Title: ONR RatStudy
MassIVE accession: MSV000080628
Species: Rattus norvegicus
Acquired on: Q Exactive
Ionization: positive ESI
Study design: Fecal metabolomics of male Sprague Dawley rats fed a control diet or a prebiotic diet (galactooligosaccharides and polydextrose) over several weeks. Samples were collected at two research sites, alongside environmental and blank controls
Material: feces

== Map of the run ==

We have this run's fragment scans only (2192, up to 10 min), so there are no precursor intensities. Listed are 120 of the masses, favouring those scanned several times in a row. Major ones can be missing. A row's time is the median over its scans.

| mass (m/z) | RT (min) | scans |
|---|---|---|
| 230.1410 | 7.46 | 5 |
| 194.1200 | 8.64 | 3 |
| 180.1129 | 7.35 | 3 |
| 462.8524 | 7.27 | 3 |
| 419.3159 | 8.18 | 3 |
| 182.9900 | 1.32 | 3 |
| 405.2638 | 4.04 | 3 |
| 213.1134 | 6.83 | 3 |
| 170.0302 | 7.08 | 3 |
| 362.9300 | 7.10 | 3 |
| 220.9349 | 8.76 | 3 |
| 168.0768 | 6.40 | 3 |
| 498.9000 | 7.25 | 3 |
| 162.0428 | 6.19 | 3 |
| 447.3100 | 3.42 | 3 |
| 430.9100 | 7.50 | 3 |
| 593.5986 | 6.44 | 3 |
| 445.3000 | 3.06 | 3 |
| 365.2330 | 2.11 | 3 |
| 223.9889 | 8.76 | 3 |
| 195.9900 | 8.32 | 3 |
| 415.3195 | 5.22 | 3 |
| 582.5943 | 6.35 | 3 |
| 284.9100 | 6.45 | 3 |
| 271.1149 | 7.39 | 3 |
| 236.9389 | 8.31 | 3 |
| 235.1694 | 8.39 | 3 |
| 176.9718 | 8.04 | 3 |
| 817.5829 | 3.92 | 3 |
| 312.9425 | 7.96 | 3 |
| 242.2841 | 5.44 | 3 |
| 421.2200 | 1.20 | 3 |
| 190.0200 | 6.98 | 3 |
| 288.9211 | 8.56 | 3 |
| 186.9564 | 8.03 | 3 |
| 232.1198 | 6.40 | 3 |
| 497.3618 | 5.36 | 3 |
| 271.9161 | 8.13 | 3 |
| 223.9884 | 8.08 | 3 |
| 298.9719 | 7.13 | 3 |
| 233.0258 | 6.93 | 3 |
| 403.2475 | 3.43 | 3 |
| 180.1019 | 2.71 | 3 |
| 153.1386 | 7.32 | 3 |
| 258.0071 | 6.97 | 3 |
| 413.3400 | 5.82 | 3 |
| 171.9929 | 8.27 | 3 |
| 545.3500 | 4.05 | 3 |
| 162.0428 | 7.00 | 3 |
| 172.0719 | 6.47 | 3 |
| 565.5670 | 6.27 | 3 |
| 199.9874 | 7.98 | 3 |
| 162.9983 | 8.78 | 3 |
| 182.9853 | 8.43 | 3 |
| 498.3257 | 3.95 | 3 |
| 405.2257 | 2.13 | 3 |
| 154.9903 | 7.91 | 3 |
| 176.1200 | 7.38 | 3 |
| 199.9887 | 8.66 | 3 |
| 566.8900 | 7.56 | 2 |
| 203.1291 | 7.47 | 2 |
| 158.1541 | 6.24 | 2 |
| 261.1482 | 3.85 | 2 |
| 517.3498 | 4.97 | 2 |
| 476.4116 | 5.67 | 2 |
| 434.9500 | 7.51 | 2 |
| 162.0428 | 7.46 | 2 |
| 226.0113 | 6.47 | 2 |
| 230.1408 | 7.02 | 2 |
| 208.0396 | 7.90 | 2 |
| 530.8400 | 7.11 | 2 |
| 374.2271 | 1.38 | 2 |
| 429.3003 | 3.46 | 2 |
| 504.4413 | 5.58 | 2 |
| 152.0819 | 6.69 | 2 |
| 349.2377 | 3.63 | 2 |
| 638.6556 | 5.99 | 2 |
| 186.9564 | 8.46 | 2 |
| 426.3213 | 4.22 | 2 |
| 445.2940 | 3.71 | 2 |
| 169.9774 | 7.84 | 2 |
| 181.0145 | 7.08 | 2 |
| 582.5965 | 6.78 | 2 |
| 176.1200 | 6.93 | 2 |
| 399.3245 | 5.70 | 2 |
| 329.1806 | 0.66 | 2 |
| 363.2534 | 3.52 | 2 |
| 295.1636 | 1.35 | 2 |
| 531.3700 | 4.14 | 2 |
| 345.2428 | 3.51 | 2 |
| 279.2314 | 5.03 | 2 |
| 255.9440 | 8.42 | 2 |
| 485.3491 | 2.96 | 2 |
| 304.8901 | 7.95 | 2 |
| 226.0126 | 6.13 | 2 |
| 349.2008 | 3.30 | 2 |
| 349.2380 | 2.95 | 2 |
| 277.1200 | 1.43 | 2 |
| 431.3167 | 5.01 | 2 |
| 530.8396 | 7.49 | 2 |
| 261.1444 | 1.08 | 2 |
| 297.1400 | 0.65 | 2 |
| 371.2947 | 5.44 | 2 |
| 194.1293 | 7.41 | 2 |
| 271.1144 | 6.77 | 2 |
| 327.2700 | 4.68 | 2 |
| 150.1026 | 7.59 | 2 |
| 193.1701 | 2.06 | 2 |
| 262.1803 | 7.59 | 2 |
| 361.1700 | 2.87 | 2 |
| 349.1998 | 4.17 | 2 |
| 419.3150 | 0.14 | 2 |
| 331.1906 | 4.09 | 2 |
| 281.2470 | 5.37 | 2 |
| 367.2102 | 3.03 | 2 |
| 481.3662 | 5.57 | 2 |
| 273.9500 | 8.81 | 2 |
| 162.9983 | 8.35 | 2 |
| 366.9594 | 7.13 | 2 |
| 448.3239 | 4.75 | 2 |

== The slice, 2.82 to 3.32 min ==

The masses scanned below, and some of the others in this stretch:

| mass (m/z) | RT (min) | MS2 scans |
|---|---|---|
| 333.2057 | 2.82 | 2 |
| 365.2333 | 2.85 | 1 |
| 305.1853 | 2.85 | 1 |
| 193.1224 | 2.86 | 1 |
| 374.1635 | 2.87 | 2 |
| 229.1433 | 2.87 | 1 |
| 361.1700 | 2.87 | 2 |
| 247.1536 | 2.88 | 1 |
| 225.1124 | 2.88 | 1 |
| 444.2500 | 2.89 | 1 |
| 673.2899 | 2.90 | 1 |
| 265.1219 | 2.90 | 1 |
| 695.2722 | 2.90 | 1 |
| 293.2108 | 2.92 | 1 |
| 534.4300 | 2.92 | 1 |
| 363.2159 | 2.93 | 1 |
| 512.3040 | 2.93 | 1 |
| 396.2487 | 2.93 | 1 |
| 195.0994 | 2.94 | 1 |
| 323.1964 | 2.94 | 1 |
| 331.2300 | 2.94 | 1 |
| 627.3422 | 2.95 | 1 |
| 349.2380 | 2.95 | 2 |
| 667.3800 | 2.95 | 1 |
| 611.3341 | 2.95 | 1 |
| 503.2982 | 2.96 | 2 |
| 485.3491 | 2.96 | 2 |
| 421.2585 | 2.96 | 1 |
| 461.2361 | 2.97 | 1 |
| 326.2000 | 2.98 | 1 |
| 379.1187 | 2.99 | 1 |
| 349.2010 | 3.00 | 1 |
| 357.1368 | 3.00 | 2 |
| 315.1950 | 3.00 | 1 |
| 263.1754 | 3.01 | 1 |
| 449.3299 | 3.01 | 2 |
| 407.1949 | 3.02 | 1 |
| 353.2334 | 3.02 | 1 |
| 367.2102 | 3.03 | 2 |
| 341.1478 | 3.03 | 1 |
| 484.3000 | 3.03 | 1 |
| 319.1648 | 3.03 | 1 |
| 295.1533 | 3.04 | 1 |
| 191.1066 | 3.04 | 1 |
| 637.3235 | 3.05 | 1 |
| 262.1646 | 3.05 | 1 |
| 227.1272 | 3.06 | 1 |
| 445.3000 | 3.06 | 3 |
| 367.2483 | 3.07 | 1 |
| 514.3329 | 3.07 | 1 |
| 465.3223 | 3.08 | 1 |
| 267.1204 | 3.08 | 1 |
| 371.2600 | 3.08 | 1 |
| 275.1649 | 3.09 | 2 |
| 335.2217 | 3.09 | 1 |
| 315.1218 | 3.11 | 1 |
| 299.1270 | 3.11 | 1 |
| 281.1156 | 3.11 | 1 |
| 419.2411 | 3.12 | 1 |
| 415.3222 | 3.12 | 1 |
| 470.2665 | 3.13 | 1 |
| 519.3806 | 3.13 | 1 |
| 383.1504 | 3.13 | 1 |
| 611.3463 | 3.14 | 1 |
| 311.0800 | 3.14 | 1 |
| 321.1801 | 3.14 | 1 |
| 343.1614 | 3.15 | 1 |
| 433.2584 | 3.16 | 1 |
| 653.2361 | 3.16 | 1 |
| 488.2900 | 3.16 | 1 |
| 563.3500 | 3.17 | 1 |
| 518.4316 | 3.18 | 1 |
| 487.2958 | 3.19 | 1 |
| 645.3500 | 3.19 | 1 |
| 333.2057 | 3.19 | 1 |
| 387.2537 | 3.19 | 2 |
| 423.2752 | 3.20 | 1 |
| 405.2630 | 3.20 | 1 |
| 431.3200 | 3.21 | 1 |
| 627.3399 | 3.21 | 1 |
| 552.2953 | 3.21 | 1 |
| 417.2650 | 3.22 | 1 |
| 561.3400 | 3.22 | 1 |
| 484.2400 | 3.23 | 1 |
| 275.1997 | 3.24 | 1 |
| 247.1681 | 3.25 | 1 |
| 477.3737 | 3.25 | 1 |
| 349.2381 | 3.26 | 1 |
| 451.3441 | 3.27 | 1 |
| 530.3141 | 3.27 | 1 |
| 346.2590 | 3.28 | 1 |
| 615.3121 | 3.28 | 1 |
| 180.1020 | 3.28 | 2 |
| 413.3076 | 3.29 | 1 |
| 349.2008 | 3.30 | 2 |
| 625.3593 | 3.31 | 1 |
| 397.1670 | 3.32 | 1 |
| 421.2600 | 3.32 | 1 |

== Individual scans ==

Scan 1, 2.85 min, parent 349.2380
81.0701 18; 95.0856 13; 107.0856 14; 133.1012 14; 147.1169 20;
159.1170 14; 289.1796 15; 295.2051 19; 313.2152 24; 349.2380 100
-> Tentatively Alfadolone, CC12CC(=O)C3C(CCC4CC(O)CCC43C)C1CCC2C(=O)CO or a related isomer (C21H32O4, [M+H]+). (p = 0.66).
Peaks:
81.0701: C6H9+
95.0856: C7H11+
107.0856: C8H11+
133.1012: C10H13+
147.1169: C11H15+
159.1170: C12H15+
289.1796: C18H25O3+ (C3H8O lost)
295.2051: C21H27O+ (3 H2O lost)
313.2152: C21H29O2+ (2 H2O lost)
349.2380: C21H33O4+ precursor
Chance of each structure for C21H32O4 [M+H]+:
Alfadolone, CC12CC(=O)C3C(CCC4CC(O)CCC43C)C1CCC2C(=O)CO (0.45)
CC(=O)C1(O)CCC2C3CCC4CC(O)CCC4(C)C3C(=O)CC21C (0.20)
CC(=O)C1CCC2C3CCC4CC(O)C(O)CC4(C)C3C(=O)CC12C (0.07)
something else (0.28)

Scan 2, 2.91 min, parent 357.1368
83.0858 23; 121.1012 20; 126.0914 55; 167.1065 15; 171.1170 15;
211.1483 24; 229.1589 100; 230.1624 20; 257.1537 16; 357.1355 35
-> Tentative composition C17H25O6S+. A better scan would help confirm this. (p = 0.67).
Peaks:
83.0858: C6H11+
121.1012: C9H13+
167.1065: C10H15O2+
171.1170: C13H15+
211.1483: C16H19+
229.1589: C16H21O+
257.1537: C17H21O2+
357.1355: C17H25O6S+ precursor

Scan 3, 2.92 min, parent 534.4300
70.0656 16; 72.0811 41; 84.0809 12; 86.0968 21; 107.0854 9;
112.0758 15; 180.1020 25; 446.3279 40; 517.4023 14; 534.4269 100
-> Losses from the precursor: NH3 to 517.4023. By mass alone: 107.0854 C8H11+, 86.0968 C5H12N+, 84.0809 C5H10N+, 72.0811 C4H10N+, 70.0656 C4H8N+. Commonly read as 86.0968 (leucine or isoleucine immonium), 84.0809 (lysine or pipecolate immonium), 70.0656 (proline immonium), though other structures fit. Ranked ion formulas (unconfirmed): C31H56N3O4+ 0.46. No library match.

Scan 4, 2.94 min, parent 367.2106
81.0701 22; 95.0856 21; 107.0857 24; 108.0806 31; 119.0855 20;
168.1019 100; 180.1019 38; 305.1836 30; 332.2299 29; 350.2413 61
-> Tentative composition C20H31O6+. Much of the strong signal is not assigned to this ion.

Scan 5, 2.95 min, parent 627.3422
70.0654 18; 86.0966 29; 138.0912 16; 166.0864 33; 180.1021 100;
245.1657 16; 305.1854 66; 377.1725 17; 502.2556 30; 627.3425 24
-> Likely formula C33H46N4O8 ([M+H]+, ion C33H47N4O8+). A better scan would help confirm this. (p = 0.84).
Peaks:
70.0654: C4H8N+
86.0966: C5H12N+
138.0912: C8H12NO+
166.0864: C9H12NO2+
180.1021: C10H14NO2+
245.1657: C15H21N2O+
305.1854: C17H25N2O3+
627.3425: C33H47N4O8+ precursor

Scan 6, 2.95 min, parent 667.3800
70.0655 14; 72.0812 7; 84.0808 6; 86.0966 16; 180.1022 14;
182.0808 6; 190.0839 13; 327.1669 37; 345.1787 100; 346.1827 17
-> By mass alone: 86.0966 C5H12N+, 84.0808 C5H10N+, 72.0812 C4H10N+, 70.0655 C4H8N+. Commonly read as 86.0966 (leucine or isoleucine immonium), though other structures fit. Formula: undetermined. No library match.

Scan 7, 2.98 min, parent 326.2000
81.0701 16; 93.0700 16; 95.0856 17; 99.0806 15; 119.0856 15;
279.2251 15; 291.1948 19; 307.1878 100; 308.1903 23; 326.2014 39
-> By mass alone: 119.0856 C9H11+, 95.0856 C7H11+, 93.0700 C7H9+, 81.0701 C6H9+. Formula: undetermined. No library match.

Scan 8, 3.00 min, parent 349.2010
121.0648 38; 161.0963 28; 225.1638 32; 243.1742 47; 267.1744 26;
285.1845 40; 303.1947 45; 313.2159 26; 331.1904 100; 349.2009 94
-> The ion is C20H29O5+. (p = 1.00).
Peaks:
121.0648: C8H9O+
161.0963: C11H13O+
225.1638: C17H21+
243.1742: C17H23O+
267.1744: C19H23O+
285.1845: C19H25O2+ (CH2O2 + H2O lost)
303.1947: C19H27O3+ (CH2O2 lost)
331.1904: C20H27O4+ (H2O lost)
349.2009: C20H29O5+ precursor

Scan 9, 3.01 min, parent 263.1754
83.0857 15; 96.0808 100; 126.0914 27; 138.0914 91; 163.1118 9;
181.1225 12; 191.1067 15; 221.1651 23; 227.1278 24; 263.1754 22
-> Tentative composition C15H23N2O2+. Possibly formed in the source. (p = 0.74).
Peaks:
83.0857: C6H11+
96.0808: C6H10N+
126.0914: C7H12NO+
138.0914: C8H12NO+
163.1118: C11H15O+
181.1225: C11H17O2+ (C4H6N2 lost)
191.1067: C12H15O2+ (C3H8N2 lost)
221.1651: C13H21N2O+ (C2H2O lost)
263.1754: C15H23N2O2+ precursor

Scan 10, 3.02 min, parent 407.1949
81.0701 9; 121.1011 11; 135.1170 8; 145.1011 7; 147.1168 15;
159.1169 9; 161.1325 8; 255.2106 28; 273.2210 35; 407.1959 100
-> Likely formula C22H28N2O4 ([M+Na]+, ion C22H28N2NaO4+). Another ion of the same compound would help confirm this. (p = 0.82).
Peaks:
81.0701: C6H9+
121.1011: C9H13+
135.1170: C10H15+
145.1011: C11H13+
147.1168: C11H15+
159.1169: C12H15+
161.1325: C12H17+
255.2106: C19H27+
407.1959: C22H28N2NaO4+ precursor

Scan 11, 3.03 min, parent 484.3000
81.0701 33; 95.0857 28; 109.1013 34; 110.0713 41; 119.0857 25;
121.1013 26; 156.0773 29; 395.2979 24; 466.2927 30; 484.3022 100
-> By mass alone: 121.1013 C9H13+, 119.0857 C9H11+, 109.1013 C8H13+, 95.0857 C7H11+, 81.0701 C6H9+. Ranked ion formulas (unconfirmed): C24H42N3O7+ 0.45. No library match.

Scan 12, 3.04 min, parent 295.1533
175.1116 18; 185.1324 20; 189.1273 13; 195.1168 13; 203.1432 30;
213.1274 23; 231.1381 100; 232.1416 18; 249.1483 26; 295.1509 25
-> Tentative composition C16H23O5+. Another ion of the same compound would help confirm this. (p = 0.90).
Peaks:
175.1116: C12H15O+
185.1324: C14H17+
189.1273: C13H17O+
195.1168: C15H15+
203.1432: C14H19O+ (C2H4O4 lost)
213.1274: C15H17O+
231.1381: C15H19O2+ (CH2O2 + H2O lost)
249.1483: C15H21O3+ (CH2O2 lost)
295.1509: C16H23O5+ precursor

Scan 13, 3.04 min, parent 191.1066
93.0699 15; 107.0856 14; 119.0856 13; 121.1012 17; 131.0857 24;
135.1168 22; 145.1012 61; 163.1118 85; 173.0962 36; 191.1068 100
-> The ion is C12H15O2+. (p = 1.00).
Peaks:
93.0699: C7H9+ (C5H6O2 lost)
107.0856: C8H11+ (C4H4O2 lost)
119.0856: C9H11+ (C3H4O2 lost)
121.1012: C9H13+ (C3H2O2 lost)
131.0857: C10H11+ (C2H4O2 lost)
135.1168: C10H15+ (C2O2 lost)
145.1012: C11H13+ (CH2O2 lost)
163.1118: C11H15O+ (CO lost)
173.0962: C12H13O+ (H2O lost)
191.1068: C12H15O2+ precursor

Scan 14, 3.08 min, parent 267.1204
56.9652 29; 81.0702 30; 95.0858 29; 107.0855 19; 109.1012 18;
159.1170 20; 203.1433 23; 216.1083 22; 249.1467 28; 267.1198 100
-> By mass alone: 109.1012 C8H13+, 107.0855 C8H11+, 95.0858 C7H11+, 81.0702 C6H9+. Formula: undetermined. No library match.

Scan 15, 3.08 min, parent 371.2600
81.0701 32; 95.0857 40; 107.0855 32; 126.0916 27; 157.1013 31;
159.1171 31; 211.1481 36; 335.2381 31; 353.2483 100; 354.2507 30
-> Precursor ion composition C24H35O3+; no structure assigned.
Peaks:
81.0701: C6H9+
95.0857: C7H11+
107.0855: C8H11+
157.1013: C12H13+
159.1171: C12H15+
211.1481: C16H19+
335.2381: C24H31O+ (2 H2O lost)
353.2483: C24H33O2+ (H2O lost)

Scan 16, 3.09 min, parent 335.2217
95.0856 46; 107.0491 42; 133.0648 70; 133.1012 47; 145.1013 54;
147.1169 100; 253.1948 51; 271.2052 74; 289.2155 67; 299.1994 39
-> Likely formula C20H30O4 ([M+H]+, ion C20H31O4+). (p = 0.81).
Peaks:
95.0856: C7H11+
107.0491: C7H7O+
133.0648: C9H9O+
133.1012: C10H13+
145.1013: C11H13+
147.1169: C11H15+
253.1948: C19H25+
271.2052: C19H27O+ (CH2O2 + H2O lost)
289.2155: C19H29O2+ (CH2O2 lost)
299.1994: C20H27O2+ (2 H2O lost)

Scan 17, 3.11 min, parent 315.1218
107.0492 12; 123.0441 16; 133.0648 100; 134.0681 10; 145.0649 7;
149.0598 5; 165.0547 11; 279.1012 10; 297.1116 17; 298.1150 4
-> Likely formula C18H18O5 ([M+H]+, ion C18H19O5+). (p = 0.99).
Peaks:
107.0492: C7H7O+
123.0441: C7H7O2+
133.0648: C9H9O+
145.0649: C10H9O+
149.0598: C9H9O2+
165.0547: C9H9O3+
279.1012: C18H15O3+ (2 H2O lost)
297.1116: C18H17O4+ (H2O lost)
Chance of each structure for C18H18O5 [M+H]+:
5-Hydroxyenterolactone, O=C1OCC(Cc2cccc(O)c2)C1Cc1cc(O)cc(O)c1 (0.26)
4'-Hydroxyenterolactone, O=C1OCC(Cc2ccc(O)c(O)c2)C1Cc1cccc(O)c1 (0.10)
4-Hydroxyenterolactone, O=C1OCC(Cc2cccc(O)c2)C1Cc1ccc(O)c(O)c1 (0.08)
6'-Hydroxyenterolactone, O=C1OCC(Cc2cc(O)ccc2O)C1Cc1cccc(O)c1 (0.04)
6-Hydroxyenterolactone, O=C1OCC(Cc2cccc(O)c2)C1Cc1cc(O)ccc1O (0.04)
something else (0.48)

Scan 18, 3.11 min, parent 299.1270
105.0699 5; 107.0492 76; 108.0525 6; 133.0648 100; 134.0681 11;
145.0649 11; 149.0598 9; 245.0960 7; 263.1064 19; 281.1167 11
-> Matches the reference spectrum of Enterolactone. Formula C18H18O4, ion [M+H]+, structure c1c(O)cccc1CC1COC(=O)C1Cc1cccc(O)c1.
Peaks:
105.0699: C8H9+
107.0492: C7H7O+ from *Cc1cccc(O)c1
133.0648: C9H9O+
145.0649: C10H9O+
149.0598: C9H9O2+
245.0960: C18H13O+ (3 H2O lost)
263.1064: C18H15O2+ (2 H2O lost)
281.1167: C18H17O3+ (H2O lost)

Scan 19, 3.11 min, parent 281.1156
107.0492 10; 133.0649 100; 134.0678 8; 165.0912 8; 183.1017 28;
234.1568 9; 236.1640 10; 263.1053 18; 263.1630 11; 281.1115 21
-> Appears at about the same time as scan 18, and together they fit one molecule, C18H18O4, as [M+H]+ there and [M+H-H2O]+ here. So this ion is probably C18H17O3+.
Peaks:
107.0492: C7H7O+
133.0649: C9H9O+
165.0912: C10H13O2+
263.1053: C18H15O2+ (H2O lost)

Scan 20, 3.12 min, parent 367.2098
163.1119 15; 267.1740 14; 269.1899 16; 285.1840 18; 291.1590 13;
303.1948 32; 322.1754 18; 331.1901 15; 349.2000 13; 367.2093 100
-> Tentative composition C20H31O6+. A better scan would help confirm this. (p = 0.78).
Peaks:
163.1119: C11H15O+
267.1740: C19H23O+
269.1899: C19H25O+
285.1840: C19H25O2+
291.1590: C17H23O4+ (C3H8O2 lost)
303.1948: C19H27O3+ (CH2O2 + H2O lost)
322.1754: C18H26O5+•
331.1901: C20H27O4+ (2 H2O lost)
349.2000: C20H29O5+ (H2O lost)
367.2093: C20H31O6+ precursor

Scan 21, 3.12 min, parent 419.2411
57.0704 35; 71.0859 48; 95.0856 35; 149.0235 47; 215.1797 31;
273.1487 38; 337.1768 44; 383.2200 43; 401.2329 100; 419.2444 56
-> The ion is C24H35O6+. A better scan would help confirm this. (p = 0.96).
Peaks:
57.0704: C4H9+
71.0859: C5H11+
95.0856: C7H11+
149.0235: C8H5O3+
215.1797: C16H23+
273.1487: C17H21O3+
383.2200: C24H31O4+ (2 H2O lost)
401.2329: C24H33O5+ (H2O lost)
419.2444: C24H35O6+ precursor

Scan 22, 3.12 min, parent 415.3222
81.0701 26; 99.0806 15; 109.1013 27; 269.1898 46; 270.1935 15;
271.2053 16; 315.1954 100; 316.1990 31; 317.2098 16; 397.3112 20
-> The ion is C27H43O3+. (p = 1.00).
Peaks:
81.0701: C6H9+
99.0806: C6H11O+
109.1013: C8H13+
269.1898: C19H25O+
271.2053: C19H27O+
315.1954: C20H27O3+
317.2098: C20H29O3+ (C7H14 lost)
397.3112: C27H41O2+ (H2O lost)

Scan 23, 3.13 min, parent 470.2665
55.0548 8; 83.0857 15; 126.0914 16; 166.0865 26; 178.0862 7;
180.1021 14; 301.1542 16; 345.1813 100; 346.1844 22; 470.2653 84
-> By mass alone: 83.0857 C6H11+, 55.0548 C4H7+. Formula: undetermined. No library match.

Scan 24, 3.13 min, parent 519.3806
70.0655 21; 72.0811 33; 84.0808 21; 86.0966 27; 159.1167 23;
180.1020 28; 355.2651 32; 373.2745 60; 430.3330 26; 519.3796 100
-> By mass alone: 159.1167 C12H15+, 86.0966 C5H12N+, 84.0808 C5H10N+, 72.0811 C4H10N+, 70.0655 C4H8N+. Commonly read as 86.0966 (leucine or isoleucine immonium), 84.0808 (lysine or pipecolate immonium), 70.0655 (proline immonium), though other structures fit. Formula: undetermined. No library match.

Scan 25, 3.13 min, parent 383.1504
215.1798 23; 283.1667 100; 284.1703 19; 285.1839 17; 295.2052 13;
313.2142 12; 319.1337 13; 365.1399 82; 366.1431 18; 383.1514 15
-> Tentative composition C17H28NaO6S+. (p = 0.64).
Peaks:
215.1798: C16H23+
285.1839: C17H26NaO2+ (H2O4S lost)
319.1337: C16H24NaO3S+ (CH2O2 + H2O lost)
365.1399: C17H26NaO5S+ (H2O lost)
383.1514: C17H28NaO6S+ precursor

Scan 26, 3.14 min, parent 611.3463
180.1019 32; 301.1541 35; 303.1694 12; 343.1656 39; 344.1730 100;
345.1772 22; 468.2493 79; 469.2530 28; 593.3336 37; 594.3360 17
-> Likely formula C33H46N4O7 ([M+H]+, ion C33H47N4O7+). (p = 0.97). Class: Tetrapyrroles and derivatives.
Peaks:
180.1019: C10H14NO2+
301.1541: C17H21N2O3+
303.1694: C17H23N2O3+
343.1656: C19H23N2O4+
468.2493: C26H34N3O5+
593.3336: C33H45N4O6+ (H2O lost)

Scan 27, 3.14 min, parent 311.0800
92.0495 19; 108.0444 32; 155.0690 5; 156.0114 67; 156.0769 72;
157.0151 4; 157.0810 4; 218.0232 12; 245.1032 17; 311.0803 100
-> Sulfadimethoxine, C12H14N4O4S, [M+H]+, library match (level 2). SMILES COc1cc(NS(=O)(=O)c2ccc(N)cc2)nc(OC)n1 Alternative with the same formula: Sulfadoxine (COc1ncnc(NS(=O)(=O)c2ccc(N)cc2)c1OC).
Peaks:
92.0495: C6H6N+
108.0444: C6H6NO+
156.0114: C6H6NO2S+
156.0769: C6H10N3O2+
218.0232: C6H8N3O4S+ (C6H7N lost)
245.1032: C12H13N4O2+ (H2O2S lost)
311.0803: C12H15N4O4S+ precursor

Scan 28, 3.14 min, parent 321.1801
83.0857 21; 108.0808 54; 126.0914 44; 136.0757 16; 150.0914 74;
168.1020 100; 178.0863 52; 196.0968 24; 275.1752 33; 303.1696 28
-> Likely formula C17H24N2O4 ([M+H]+, ion C17H25N2O4+). (p = 0.92).
Peaks:
83.0857: C6H11+
108.0808: C7H10N+
126.0914: C7H12NO+
136.0757: C8H10NO+
150.0914: C9H12NO+
168.1020: C9H14NO2+
178.0863: C10H12NO2+
196.0968: C10H14NO3+
275.1752: C16H23N2O2+ (CH2O2 lost)
303.1696: C17H23N2O3+ (H2O lost)

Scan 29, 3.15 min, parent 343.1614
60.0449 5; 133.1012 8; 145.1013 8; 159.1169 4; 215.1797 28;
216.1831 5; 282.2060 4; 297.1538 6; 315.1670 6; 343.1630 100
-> Elutes with scan 28, and the two masses fit one molecule, C17H24N2O4, as [M+H]+ there and [M+Na]+ here. That would make the ion C17H24N2NaO4+.
Peaks:
60.0449: C2H6NO+
133.1012: C10H13+
145.1013: C11H13+
159.1169: C12H15+
215.1797: C16H23+
315.1670: C16H24N2NaO3+ (CO lost)
343.1630: C17H24N2NaO4+ precursor

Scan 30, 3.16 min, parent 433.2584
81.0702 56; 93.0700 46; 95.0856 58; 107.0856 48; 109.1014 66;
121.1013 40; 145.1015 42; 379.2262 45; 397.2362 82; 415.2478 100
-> Level 4: C25H37O6+.
Peaks:
81.0702: C6H9+
93.0700: C7H9+
95.0856: C7H11+
107.0856: C8H11+
109.1014: C8H13+
121.1013: C9H13+
145.1015: C11H13+
379.2262: C25H31O3+ (3 H2O lost)
397.2362: C25H33O4+ (2 H2O lost)
415.2478: C25H35O5+ (H2O lost)

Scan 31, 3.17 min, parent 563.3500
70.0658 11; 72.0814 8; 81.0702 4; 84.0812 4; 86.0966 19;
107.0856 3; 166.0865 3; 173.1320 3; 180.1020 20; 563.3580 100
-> By mass alone: 107.0856 C8H11+, 86.0966 C5H12N+, 84.0812 C5H10N+, 81.0702 C6H9+, 72.0814 C4H10N+, 70.0658 C4H8N+. Commonly read as 86.0966 (leucine or isoleucine immonium), 84.0812 (lysine or pipecolate immonium), 70.0658 (proline immonium), though other structures fit. Ranked ion formulas (unconfirmed): C31H51N2O5S+ 0.08. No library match.

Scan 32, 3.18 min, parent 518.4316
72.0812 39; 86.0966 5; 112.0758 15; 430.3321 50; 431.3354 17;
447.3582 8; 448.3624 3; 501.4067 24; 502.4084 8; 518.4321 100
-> Likely formula C31H55N3O3 ([M+H]+, ion C31H56N3O3+). (p = 0.96).
Peaks:
72.0812: C4H10N+
86.0966: C5H12N+
112.0758: C6H10NO+
430.3321: C27H44NO3+ (C4H12N2 lost)
447.3582: C27H47N2O3+ (C4H9N lost)
501.4067: C31H53N2O3+ (NH3 lost)
518.4321: C31H56N3O3+ precursor

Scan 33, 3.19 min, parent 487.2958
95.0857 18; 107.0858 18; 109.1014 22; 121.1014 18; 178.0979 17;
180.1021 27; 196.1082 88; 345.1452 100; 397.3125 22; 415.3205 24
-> By mass alone: 121.1014 C9H13+, 109.1014 C8H13+, 107.0858 C8H11+, 95.0857 C7H11+. Formula: undetermined. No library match.

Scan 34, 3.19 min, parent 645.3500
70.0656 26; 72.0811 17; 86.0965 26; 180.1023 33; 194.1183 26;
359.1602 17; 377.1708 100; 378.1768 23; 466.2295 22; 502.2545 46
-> Likely formula C33H48N4O9 ([M+H]+, ion C33H49N4O9+). (p = 0.73).
Peaks:
70.0656: C4H8N+
72.0811: C4H10N+
86.0965: C5H12N+
180.1023: C10H14NO2+
194.1183: C11H16NO2+
359.1602: C19H23N2O5+
377.1708: C19H25N2O6+
466.2295: C23H34N2O8+•
502.2545: C26H36N3O7+

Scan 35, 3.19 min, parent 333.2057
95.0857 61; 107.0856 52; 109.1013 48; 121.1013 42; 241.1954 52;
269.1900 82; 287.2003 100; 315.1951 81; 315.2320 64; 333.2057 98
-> The ion is C20H29O4+. (p = 1.00).
Peaks:
95.0857: C7H11+
107.0856: C8H11+
109.1013: C8H13+
121.1013: C9H13+
241.1954: C18H25+ (C2H4O4 lost)
269.1900: C19H25O+ (CH2O2 + H2O lost)
287.2003: C19H27O2+ (CH2O2 lost)
315.1951: C20H27O3+ (H2O lost)
333.2057: C20H29O4+ precursor

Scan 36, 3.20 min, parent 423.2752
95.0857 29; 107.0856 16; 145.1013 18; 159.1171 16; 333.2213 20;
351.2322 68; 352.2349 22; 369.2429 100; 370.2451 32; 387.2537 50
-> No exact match. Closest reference: a known compound, CC(CCC(=O)O)C1CCC2C3C(=O)C(O)C4CC(O)CCC4(C)C3CCC12C ([M+H]+ 407.2792), shifted by +15.9949 (+O). That gives C24H38O6 ([M+H]+). The formula is firmer than the structure.
Peaks:
95.0857: C7H11+
107.0856: C8H11+
145.1013: C11H13+
159.1171: C12H15+
333.2213: C24H29O+
351.2322: C24H31O2+
369.2429: C24H33O3+ (3 H2O lost)
387.2537: C24H35O4+ (2 H2O lost)

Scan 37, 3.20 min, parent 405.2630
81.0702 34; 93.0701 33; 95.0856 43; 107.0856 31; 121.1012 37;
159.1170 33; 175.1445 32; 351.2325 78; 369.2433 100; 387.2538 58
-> Appears at about the same time as scan 36, and the two masses fit one molecule, C24H38O6, as [M+H]+ there and [M+H-H2O]+ here. Going by this scan only: Losses from the precursor: H2O to 387.2538, 2 H2O to 369.2433, 3 H2O to 351.2325. By mass alone: 159.1170 C12H15+, 121.1012 C9H13+, 107.0856 C8H11+, 95.0856 C7H11+, 93.0701 C7H9+, 81.0702 C6H9+. Formula: undetermined. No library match.

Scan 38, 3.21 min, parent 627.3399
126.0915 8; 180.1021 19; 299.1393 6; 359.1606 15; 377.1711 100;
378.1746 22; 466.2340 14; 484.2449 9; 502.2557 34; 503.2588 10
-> Appears at about the same time as scan 34, and together they fit one molecule, C33H48N4O9, as [M+H]+ there and [M+H-H2O]+ here. The ion is then C33H47N4O8+.
Peaks:
126.0915: C7H12NO+
180.1021: C10H14NO2+
299.1393: C17H19N2O3+
359.1606: C19H23N2O5+
377.1711: C19H25N2O6+
466.2340: C26H32N3O5+
484.2449: C26H34N3O6+

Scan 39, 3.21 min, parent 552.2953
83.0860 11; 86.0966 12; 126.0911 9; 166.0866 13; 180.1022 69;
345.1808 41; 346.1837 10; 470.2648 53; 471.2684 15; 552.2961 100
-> By mass alone: 86.0966 C5H12N+, 83.0860 C6H11+. Commonly read as 86.0966 (leucine or isoleucine immonium), though other structures fit. Formula: undetermined. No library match.

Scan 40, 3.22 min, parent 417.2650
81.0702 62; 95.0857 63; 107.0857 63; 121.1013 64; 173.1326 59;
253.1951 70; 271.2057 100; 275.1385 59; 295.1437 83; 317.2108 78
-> The ion is C25H37O5+. (p = 0.99).
Peaks:
81.0702: C6H9+
95.0857: C7H11+
107.0857: C8H11+
121.1013: C9H13+
173.1326: C13H17+
253.1951: C19H25+
271.2057: C19H27O+
317.2108: C20H29O3+

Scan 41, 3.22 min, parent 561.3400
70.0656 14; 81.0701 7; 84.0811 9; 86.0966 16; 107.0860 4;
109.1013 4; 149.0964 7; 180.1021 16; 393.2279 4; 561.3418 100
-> By mass alone: 109.1013 C8H13+, 107.0860 C8H11+, 86.0966 C5H12N+, 84.0811 C5H10N+, 81.0701 C6H9+, 70.0656 C4H8N+. Commonly read as 86.0966 (leucine or isoleucine immonium), 84.0811 (lysine or pipecolate immonium), 70.0656 (proline immonium), though other structures fit. Formula: undetermined. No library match.

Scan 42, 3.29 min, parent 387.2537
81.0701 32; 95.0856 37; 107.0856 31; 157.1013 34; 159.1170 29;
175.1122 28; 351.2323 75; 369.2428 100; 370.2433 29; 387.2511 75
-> Elutes with scan 36, and together they fit one molecule, C24H38O6, as [M+H]+ there and [M+H-2H2O]+ here. That would make the ion C24H35O4+.
Peaks:
81.0701: C6H9+
95.0856: C7H11+
107.0856: C8H11+
157.1013: C12H13+
159.1170: C12H15+
175.1122: C12H15O+
351.2323: C24H31O2+ (2 H2O lost)
369.2428: C24H33O3+ (H2O lost)
387.2511: C24H35O4+ precursor

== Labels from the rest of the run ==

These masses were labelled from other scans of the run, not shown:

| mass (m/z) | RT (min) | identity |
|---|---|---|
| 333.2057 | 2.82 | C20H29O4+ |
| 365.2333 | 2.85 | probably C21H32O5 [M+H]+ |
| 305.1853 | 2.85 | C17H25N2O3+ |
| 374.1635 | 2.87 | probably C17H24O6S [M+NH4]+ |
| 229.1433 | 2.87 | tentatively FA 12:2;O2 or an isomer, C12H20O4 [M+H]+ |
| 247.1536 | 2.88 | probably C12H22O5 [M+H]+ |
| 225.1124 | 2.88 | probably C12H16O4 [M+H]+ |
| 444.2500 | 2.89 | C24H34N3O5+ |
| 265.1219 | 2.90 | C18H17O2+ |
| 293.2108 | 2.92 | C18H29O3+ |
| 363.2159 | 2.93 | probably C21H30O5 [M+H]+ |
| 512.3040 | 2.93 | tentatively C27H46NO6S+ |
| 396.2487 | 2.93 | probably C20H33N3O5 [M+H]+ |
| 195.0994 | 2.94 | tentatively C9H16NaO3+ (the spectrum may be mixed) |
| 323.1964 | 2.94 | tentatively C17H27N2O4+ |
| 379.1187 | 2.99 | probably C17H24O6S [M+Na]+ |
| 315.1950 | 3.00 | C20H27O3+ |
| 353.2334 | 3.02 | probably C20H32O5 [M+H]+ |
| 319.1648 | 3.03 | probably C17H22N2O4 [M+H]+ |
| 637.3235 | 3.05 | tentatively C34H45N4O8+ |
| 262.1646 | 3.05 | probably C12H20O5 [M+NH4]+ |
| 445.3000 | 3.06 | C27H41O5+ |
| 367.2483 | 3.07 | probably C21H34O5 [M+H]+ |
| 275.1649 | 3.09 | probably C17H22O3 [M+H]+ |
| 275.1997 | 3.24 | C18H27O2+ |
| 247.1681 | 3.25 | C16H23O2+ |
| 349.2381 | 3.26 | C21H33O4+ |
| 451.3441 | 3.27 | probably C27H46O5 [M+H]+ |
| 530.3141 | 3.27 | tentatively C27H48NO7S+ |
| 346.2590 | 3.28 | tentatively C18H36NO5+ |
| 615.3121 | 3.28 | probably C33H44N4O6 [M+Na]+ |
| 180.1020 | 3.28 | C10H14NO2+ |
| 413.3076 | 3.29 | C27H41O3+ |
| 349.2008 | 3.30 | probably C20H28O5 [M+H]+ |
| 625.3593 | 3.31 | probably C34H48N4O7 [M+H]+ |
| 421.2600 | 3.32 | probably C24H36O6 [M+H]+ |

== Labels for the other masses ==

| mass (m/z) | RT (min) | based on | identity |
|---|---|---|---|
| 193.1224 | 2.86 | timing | probably [M+H-2H2O]+ of the molecule that gives 229.1433 (tentatively FA 12:2;O2 or an isomer) |
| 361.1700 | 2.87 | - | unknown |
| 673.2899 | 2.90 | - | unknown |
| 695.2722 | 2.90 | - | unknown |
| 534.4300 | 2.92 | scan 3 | unknown |
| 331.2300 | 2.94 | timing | probably [M+H-H2O]+ of the molecule that gives 349.2380 (tentatively Alfadolone or an isomer) |
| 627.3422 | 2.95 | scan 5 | probably C33H46N4O8 [M+H]+ |
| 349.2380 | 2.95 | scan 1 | tentatively Alfadolone or an isomer, C21H32O4 [M+H]+ |
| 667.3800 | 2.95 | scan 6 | unknown |
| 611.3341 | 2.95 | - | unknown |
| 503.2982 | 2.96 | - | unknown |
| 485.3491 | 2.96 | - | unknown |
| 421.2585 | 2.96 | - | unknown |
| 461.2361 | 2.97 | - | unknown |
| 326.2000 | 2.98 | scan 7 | unknown |
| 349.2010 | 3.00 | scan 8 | C20H29O5+ |
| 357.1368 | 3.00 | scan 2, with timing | probably [M+H]+ of the molecule that gives 379.1187 (C17H24O6S) |
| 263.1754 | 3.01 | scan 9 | tentatively C15H23N2O2+ |
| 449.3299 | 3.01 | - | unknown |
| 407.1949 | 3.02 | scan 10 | probably C22H28N2O4 [M+Na]+ |
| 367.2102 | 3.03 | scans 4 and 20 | tentatively C20H31O6+ (the spectrum may be mixed) |
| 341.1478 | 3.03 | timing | probably [M+Na]+ of the molecule that gives 319.1648 (C17H22N2O4) |
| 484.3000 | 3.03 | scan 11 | unknown |
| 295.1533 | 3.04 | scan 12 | tentatively C16H23O5+ |
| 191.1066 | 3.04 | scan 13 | C12H15O2+ |
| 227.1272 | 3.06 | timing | probably [M+H-H2O]+ of the molecule that gives 262.1646 (C12H20O5) |
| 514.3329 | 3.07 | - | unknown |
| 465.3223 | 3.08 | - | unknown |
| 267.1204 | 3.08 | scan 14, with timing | probably [M+Na]+ of the molecule that gives 262.1646 (C12H20O5) |
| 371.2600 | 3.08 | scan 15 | C24H35O3+ |
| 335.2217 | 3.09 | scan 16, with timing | probably [M+H-H2O]+ of the molecule that gives 353.2334 (C20H32O5) |
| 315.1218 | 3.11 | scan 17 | probably C18H18O5 [M+H]+ |
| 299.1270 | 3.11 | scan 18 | putatively Enterolactone, C18H18O4 [M+H]+ |
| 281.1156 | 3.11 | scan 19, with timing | probably [M+H-H2O]+ of the molecule that gives 299.1270 (putatively Enterolactone) |
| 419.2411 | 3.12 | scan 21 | probably C24H35O6+ |
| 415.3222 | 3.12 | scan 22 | C27H43O3+ |
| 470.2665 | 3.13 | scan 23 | unknown |
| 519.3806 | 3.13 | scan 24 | unknown |
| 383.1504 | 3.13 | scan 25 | tentatively C17H28NaO6S+ |
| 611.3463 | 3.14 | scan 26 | probably C33H46N4O7 [M+H]+ |
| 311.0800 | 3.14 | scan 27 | putatively Sulfadimethoxine or an isomer, C12H14N4O4S [M+H]+, often an added standard |
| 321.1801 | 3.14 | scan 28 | probably C17H24N2O4 [M+H]+ |
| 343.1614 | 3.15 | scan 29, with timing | probably [M+Na]+ of the molecule that gives 321.1801 (C17H24N2O4) |
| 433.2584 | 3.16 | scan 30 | C25H37O6+ |
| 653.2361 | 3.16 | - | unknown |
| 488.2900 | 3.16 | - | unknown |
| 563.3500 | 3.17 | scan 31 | unknown |
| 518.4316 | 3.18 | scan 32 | probably C31H55N3O3 [M+H]+ |
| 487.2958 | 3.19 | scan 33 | unknown |
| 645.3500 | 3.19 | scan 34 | probably C33H48N4O9 [M+H]+ |
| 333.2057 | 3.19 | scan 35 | C20H29O4+ |
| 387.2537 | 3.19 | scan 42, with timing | probably [M+H-2H2O]+ of the molecule that gives 423.2752 (C24H38O6) |
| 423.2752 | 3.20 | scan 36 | probably C24H38O6 [M+H]+ |
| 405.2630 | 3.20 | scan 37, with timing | probably [M+H-H2O]+ of the molecule that gives 423.2752 (C24H38O6) |
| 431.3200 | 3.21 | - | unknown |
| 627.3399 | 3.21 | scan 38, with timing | probably [M+H-H2O]+ of the molecule that gives 645.3500 (C33H48N4O9) |
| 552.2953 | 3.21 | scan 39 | unknown |
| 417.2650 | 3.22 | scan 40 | C25H37O5+ |
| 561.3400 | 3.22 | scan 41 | unknown |
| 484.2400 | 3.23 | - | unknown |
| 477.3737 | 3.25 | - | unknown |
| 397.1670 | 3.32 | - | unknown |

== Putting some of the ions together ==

- At 2.87 min, 2 masses probably come from one molecule, tentatively FA 12:2;O2 or an isomer (C12H20O4): 229.1433 [M+H]+ and 193.1224 [M+H-2H2O]+.
- At 2.95 min, 2 masses probably come from one molecule, tentatively Alfadolone or an isomer (C21H32O4): 349.2380 [M+H]+ and 331.2300 [M+H-H2O]+.
- At 2.99 min, 2 masses probably come from one molecule, C17H24O6S: 379.1187 [M+Na]+ and 357.1368 [M+H]+.
- At 3.02 min, 2 masses probably come from one molecule, C20H32O5: 353.2334 [M+H]+ and 335.2217 [M+H-H2O]+.
- At 3.03 min, 2 masses probably come from one molecule, C17H22N2O4: 319.1648 [M+H]+ and 341.1478 [M+Na]+.
- At 3.05 min, 3 masses probably come from one molecule, C12H20O5: 262.1646 [M+NH4]+, 267.1204 [M+Na]+ and 227.1272 [M+H-H2O]+.
- At 3.11 min, 2 masses probably come from one molecule, putatively Enterolactone (C18H18O4): 299.1270 [M+H]+ and 281.1156 [M+H-H2O]+.
- At 3.14 min, 2 masses probably come from one molecule, C17H24N2O4: 321.1801 [M+H]+ and 343.1614 [M+Na]+.
- At 3.19 min, 2 masses probably come from one molecule, C33H48N4O9: 645.3500 [M+H]+ and 627.3399 [M+H-H2O]+.
- At 3.20 min, 3 masses probably come from one molecule, C24H38O6: 423.2752 [M+H]+, 405.2630 [M+H-H2O]+ and 387.2537 [M+H-2H2O]+.